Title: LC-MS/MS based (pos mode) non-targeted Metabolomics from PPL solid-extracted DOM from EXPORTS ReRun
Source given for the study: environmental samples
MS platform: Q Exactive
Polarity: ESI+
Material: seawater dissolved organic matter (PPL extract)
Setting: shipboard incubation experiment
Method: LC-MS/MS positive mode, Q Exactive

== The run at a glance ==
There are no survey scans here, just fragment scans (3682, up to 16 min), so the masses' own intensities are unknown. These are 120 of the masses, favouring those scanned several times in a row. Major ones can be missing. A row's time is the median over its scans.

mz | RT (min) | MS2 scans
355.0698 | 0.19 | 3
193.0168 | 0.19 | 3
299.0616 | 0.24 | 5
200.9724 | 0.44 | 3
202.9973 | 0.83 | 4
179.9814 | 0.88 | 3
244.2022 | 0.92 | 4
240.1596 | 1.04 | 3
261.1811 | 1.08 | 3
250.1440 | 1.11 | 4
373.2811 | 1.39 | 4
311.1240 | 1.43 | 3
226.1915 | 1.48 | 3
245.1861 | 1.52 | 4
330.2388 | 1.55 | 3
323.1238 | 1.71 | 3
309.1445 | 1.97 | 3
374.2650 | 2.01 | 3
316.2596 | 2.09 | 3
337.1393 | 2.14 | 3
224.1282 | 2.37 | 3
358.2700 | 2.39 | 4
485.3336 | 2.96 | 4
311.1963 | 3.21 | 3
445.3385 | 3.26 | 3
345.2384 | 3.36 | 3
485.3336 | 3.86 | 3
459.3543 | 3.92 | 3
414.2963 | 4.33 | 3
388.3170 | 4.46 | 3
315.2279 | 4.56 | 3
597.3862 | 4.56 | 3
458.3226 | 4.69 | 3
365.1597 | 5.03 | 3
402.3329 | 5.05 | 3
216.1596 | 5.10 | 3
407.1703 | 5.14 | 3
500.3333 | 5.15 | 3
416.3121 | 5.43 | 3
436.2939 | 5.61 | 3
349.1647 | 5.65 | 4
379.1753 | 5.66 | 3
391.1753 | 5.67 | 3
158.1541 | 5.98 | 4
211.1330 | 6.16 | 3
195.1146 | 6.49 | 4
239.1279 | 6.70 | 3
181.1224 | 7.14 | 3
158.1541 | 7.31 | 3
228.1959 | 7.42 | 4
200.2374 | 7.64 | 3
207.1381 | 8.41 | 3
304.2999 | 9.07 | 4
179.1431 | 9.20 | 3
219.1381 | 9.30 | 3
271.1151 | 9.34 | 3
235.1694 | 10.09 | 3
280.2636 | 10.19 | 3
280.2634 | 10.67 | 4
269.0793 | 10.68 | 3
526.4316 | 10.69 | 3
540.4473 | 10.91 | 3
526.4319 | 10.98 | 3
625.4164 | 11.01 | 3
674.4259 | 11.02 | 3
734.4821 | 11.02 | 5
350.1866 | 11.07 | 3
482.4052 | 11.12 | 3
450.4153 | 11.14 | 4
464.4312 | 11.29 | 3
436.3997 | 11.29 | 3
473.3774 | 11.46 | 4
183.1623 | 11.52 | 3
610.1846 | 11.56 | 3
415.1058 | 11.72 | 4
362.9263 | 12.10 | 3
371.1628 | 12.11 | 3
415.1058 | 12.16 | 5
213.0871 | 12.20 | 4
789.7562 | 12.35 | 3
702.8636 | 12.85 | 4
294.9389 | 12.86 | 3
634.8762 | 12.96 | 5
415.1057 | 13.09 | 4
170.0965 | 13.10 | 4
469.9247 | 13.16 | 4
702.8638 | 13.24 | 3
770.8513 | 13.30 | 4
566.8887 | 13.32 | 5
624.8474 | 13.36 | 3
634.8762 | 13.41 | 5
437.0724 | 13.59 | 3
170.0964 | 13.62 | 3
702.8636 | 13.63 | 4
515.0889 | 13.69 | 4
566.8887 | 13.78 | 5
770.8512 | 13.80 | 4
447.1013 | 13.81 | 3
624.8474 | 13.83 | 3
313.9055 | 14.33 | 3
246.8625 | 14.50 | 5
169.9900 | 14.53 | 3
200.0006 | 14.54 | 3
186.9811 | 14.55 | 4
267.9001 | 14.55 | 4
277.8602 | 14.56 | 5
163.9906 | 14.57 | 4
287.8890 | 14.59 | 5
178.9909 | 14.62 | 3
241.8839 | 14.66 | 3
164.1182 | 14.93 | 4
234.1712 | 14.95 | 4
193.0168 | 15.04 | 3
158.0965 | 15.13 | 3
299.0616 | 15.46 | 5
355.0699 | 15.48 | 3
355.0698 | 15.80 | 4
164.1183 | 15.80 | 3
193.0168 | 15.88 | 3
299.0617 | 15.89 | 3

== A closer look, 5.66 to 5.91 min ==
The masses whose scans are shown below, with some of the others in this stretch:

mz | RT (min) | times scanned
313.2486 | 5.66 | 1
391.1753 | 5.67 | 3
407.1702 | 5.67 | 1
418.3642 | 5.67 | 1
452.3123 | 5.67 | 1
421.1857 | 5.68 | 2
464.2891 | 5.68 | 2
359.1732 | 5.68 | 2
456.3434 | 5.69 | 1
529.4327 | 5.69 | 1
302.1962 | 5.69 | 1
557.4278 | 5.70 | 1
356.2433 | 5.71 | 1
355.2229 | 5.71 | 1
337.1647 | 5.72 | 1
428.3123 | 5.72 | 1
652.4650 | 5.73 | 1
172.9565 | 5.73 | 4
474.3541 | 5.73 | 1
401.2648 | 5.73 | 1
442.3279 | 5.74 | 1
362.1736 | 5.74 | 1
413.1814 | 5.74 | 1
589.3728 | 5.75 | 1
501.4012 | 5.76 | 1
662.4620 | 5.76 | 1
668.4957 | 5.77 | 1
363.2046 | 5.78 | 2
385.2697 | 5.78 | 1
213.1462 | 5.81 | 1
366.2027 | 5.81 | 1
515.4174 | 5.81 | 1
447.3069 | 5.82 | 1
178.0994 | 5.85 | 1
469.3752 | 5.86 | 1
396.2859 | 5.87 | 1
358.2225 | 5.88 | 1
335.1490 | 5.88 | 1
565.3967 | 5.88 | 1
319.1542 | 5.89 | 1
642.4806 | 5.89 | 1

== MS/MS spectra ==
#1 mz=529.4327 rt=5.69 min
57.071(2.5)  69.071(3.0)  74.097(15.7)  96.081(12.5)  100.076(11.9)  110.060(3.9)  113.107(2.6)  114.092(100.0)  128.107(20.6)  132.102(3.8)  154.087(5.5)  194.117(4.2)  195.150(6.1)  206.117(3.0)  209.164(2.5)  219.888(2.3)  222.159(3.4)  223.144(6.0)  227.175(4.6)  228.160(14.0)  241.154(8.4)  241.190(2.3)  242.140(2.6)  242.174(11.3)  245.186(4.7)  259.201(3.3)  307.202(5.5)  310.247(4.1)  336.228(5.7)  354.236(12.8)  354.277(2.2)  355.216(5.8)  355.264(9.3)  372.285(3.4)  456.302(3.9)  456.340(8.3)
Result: By mass alone: 154.087 C8H12NO2+, 128.107 C7H14NO+, 114.092 C6H12NO+, 100.076 C5H10NO+, 96.081 C6H10N+, 74.097 C4H12N+. No confident formula. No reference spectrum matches.

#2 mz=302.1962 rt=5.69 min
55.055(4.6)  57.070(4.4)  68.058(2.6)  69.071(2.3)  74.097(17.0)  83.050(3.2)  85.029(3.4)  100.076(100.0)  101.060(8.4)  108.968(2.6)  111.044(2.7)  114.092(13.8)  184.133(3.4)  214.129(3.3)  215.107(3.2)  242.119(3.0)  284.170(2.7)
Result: Composition C15H28NO5+; not identified further. Confidence 0.95.
Assigned peaks: 55.055 = C4H7+; 57.070 = C4H9+; 74.097 = C4H12N+; 100.076 = C5H10NO+; 101.060 = C5H9O2+; 114.092 = C6H12NO+

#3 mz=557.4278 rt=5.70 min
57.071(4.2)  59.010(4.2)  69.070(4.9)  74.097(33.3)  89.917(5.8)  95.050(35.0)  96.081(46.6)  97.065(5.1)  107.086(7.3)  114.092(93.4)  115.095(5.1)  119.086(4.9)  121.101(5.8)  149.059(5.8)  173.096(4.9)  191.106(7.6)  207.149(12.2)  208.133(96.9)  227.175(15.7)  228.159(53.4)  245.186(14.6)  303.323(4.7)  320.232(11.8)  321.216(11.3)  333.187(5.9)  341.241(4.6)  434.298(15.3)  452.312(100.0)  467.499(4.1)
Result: By mass alone: 121.101 C9H13+, 114.092 C6H12NO+, 107.086 C8H11+, 97.065 C6H9O+, 96.081 C6H10N+, 95.050 C6H7O+, 74.097 C4H12N+. No confident formula. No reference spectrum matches.

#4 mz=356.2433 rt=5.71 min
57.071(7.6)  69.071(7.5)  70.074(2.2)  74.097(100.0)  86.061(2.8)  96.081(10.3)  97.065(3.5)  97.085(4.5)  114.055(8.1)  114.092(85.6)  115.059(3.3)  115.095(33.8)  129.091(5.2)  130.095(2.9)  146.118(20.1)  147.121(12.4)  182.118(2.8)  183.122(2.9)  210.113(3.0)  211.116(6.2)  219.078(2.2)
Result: Ion formula probably C19H34NO5+. Confidence 0.80.
Assigned peaks: 57.071 = C4H9+; 69.071 = C5H9+; 74.097 = C4H12N+; 96.081 = C6H10N+; 114.055 = C5H8NO2+; 114.092 = C6H12NO+; 129.091 = C7H13O2+; 146.118 = C7H16NO2+

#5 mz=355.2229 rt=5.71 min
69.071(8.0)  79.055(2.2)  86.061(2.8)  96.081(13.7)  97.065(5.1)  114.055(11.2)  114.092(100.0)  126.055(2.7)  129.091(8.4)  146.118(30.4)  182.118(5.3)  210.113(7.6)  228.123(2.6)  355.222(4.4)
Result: Composition C18H31N2O5+; not identified further. Confidence 0.96.
Assigned peaks: 69.071 = C5H9+; 96.081 = C6H10N+; 97.065 = C6H9O+; 114.055 = C5H8NO2+; 114.092 = C6H12NO+; 129.091 = C7H13O2+; 146.118 = C7H16NO2+; 182.118 = C10H16NO2+; 210.113 = C11H16NO3+; 355.222 = precursor

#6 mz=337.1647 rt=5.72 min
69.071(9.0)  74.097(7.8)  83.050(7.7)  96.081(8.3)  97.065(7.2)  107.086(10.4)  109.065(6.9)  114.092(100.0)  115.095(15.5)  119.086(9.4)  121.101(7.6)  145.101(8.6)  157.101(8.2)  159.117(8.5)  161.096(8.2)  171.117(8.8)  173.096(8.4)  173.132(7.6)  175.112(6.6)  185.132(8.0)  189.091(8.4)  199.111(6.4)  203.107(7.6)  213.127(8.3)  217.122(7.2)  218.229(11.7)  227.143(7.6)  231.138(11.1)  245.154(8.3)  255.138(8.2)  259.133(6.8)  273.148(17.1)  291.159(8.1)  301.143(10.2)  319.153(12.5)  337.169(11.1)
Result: C18H25O6+; most likely C18H24O6 as [M+H]+. No structure assigned. Much of the strong signal is not assigned to this ion.

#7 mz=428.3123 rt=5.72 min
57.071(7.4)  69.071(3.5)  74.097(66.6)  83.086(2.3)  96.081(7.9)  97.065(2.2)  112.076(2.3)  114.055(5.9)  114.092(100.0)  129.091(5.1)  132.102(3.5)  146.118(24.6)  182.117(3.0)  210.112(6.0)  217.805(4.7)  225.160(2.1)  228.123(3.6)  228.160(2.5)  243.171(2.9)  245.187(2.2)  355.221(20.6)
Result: Ion formula probably C22H42N3O5+. Confidence 0.55.
Assigned peaks: 57.071 = C4H9+; 74.097 = C4H12N+; 96.081 = C6H10N+; 114.055 = C5H8NO2+; 114.092 = C6H12NO+; 129.091 = C7H13O2+; 146.118 = C7H16NO2+

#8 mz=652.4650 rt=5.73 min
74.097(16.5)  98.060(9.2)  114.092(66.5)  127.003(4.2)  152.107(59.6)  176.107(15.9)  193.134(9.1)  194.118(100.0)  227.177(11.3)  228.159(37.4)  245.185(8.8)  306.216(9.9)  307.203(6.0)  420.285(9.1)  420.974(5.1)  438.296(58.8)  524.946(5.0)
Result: By mass alone: 114.092 C6H12NO+, 98.060 C5H8NO+, 74.097 C4H12N+. No confident formula. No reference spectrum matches.

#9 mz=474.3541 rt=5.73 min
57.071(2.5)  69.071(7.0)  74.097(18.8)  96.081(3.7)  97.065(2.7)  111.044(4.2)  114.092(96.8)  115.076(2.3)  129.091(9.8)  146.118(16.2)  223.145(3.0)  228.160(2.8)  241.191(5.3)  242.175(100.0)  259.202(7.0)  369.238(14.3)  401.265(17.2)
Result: C24H48N3O6+; most likely C24H44N2O6 as [M+NH4]+. No structure assigned. Confidence 0.70.
Assigned peaks: 69.071 = C5H9+; 74.097 = C4H12N+; 111.044 = C6H7O2+; 114.092 = C6H12NO+; 129.091 = C7H13O2+; 146.118 = C7H16NO2+; 242.175 = C13H24NO3+; 259.202 = C13H27N2O3+

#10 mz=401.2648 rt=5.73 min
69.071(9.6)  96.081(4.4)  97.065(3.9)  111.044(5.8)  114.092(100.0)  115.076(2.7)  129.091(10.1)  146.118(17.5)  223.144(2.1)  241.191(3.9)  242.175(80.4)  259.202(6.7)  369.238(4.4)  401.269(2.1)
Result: Tentatively COC(=O)CCCCCNC(=O)CCCCC(=O)NCCCCCC(=O)OC or a related isomer (C20H36N2O6, [M+H]+). Confidence 0.52. Likely class: Fatty Acyls.
Assigned peaks: 69.071 = C5H9+; 96.081 = C6H10N+; 111.044 = C6H7O2+; 114.092 = C6H12NO+; 129.091 = C7H13O2+; 146.118 = C7H16NO2+; 242.175 = C13H24NO3+; 259.202 = C13H27N2O3+; 401.269 = precursor

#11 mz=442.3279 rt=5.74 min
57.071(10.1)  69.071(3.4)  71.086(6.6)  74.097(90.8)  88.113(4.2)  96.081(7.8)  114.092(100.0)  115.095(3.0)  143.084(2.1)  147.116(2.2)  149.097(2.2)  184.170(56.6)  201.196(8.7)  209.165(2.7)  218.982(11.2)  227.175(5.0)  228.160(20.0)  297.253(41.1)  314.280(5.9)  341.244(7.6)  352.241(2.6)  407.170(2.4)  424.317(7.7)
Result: C23H44N3O5+; most likely C23H43N3O5 as [M+H]+. No structure assigned. A better scan would help confirm this. Confidence 0.90.
Assigned peaks: 57.071 = C4H9+; 71.086 = C5H11+; 74.097 = C4H12N+; 88.113 = C5H14N+; 96.081 = C6H10N+; 114.092 = C6H12NO+; 184.170 = C11H22NO+; 201.196 = C11H25N2O+; 228.160 = C12H22NO3+; 341.244 = C18H33N2O4+

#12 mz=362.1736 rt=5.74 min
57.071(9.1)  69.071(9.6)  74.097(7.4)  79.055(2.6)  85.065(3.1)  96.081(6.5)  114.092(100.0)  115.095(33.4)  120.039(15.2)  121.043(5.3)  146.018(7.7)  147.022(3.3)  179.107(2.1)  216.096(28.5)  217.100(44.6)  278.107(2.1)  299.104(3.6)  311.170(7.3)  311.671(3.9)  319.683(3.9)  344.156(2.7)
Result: By mass alone: 114.092 C6H12NO+, 96.081 C6H10N+, 74.097 C4H12N+. No confident formula. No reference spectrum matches.

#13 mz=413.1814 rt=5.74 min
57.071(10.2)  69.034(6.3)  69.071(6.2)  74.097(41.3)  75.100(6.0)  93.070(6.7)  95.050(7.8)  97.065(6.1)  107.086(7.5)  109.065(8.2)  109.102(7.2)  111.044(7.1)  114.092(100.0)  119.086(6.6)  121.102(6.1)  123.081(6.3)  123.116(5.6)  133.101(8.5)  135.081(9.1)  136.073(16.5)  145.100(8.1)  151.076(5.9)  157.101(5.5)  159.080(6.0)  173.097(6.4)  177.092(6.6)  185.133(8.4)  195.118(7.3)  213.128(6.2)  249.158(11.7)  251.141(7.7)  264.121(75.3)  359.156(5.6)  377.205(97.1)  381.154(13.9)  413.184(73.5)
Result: Neutral losses: HCl to 377.205. By mass alone: 157.101 C12H13+, 151.076 C9H11O2+, 135.081 C9H11O+, 123.081 C8H11O+, 121.102 C9H13+, 119.086 C9H11+, 114.092 C6H12NO+, 111.044 C6H7O2+, 109.102 C8H13+, 109.065 C7H9O+, 107.086 C8H11+, 97.065 C6H9O+, 95.050 C6H7O+, 93.070 C7H9+, 74.097 C4H12N+. No confident formula. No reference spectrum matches.

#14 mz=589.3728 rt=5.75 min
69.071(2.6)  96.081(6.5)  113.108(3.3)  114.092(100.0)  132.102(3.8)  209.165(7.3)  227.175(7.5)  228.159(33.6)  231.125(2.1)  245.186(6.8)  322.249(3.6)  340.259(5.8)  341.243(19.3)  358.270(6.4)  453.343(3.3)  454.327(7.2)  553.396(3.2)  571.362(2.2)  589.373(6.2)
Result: Ion formula probably C29H54ClN4O6+. Confidence 0.55.
Assigned peaks: 96.081 = C6H10N+; 114.092 = C6H12NO+; 209.165 = C12H21N2O+; 227.175 = C12H23N2O2+; 228.159 = C12H22NO3+; 245.186 = C12H25N2O3+; 589.373 = precursor
Structure candidates for C29H53ClN4O6 [M+H]+, most likely first: O=C(O)CCCCCNC(=O)CCCCCNC(=O)CCCCCNC(=O)CCCCCNC(=O)CCCCCl (in silico) (15%); none of these (85%)

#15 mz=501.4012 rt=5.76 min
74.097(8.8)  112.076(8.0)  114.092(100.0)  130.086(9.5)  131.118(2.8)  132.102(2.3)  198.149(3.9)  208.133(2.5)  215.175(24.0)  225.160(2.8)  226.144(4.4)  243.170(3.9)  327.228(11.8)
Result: Composition C26H53N4O5+; not identified further. This ion alone may not settle the call. Confidence 0.96.
Assigned peaks: 74.097 = C4H12N+; 112.076 = C6H10NO+; 114.092 = C6H12NO+; 130.086 = C6H12NO2+; 215.175 = C11H23N2O2+; 226.144 = C12H20NO3+

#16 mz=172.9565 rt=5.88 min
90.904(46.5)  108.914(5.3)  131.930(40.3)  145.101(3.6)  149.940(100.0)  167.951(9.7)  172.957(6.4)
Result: Likely inorganic or metal-containing ion. Confidence 0.80.

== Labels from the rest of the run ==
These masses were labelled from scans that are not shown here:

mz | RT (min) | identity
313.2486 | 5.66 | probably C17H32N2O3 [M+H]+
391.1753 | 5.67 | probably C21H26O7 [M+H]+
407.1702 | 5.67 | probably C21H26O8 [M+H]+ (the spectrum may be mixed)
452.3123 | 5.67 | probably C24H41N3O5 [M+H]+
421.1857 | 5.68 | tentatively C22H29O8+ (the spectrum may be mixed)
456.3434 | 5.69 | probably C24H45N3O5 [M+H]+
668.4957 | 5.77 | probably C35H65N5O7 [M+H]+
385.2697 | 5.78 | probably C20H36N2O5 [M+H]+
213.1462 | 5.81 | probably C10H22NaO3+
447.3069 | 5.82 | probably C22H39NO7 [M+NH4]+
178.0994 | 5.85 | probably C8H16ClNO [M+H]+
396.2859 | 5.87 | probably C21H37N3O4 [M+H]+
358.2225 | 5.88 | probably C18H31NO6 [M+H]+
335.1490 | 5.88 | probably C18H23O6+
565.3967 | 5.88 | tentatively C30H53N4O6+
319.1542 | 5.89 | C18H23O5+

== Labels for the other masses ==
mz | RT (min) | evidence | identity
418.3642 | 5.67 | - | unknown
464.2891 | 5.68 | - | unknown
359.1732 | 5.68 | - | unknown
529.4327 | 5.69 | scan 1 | unknown
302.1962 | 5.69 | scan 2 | C15H28NO5+
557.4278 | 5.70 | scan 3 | unknown
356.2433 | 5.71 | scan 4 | tentatively C19H34NO5+
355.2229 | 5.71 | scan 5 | C18H31N2O5+
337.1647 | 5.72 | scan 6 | probably C18H24O6 [M+H]+ (the spectrum may be mixed)
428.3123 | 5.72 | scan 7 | tentatively C22H42N3O5+
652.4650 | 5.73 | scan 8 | unknown
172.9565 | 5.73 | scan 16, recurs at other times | probably an inorganic or metal-containing ion (perhaps background, or a peak's tail)
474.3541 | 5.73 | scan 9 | probably C24H44N2O6 [M+NH4]+
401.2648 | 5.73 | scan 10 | tentatively COC(=O)CCCCCNC(=O)CCCCC(=O)NCCCCCC(=O)OC or an isomer, C20H36N2O6 [M+H]+, usually a lab contaminant
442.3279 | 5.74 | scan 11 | probably C23H43N3O5 [M+H]+
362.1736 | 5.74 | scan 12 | unknown
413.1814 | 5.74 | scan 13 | unknown
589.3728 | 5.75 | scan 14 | tentatively C29H54ClN4O6+
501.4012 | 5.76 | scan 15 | probably C26H53N4O5+
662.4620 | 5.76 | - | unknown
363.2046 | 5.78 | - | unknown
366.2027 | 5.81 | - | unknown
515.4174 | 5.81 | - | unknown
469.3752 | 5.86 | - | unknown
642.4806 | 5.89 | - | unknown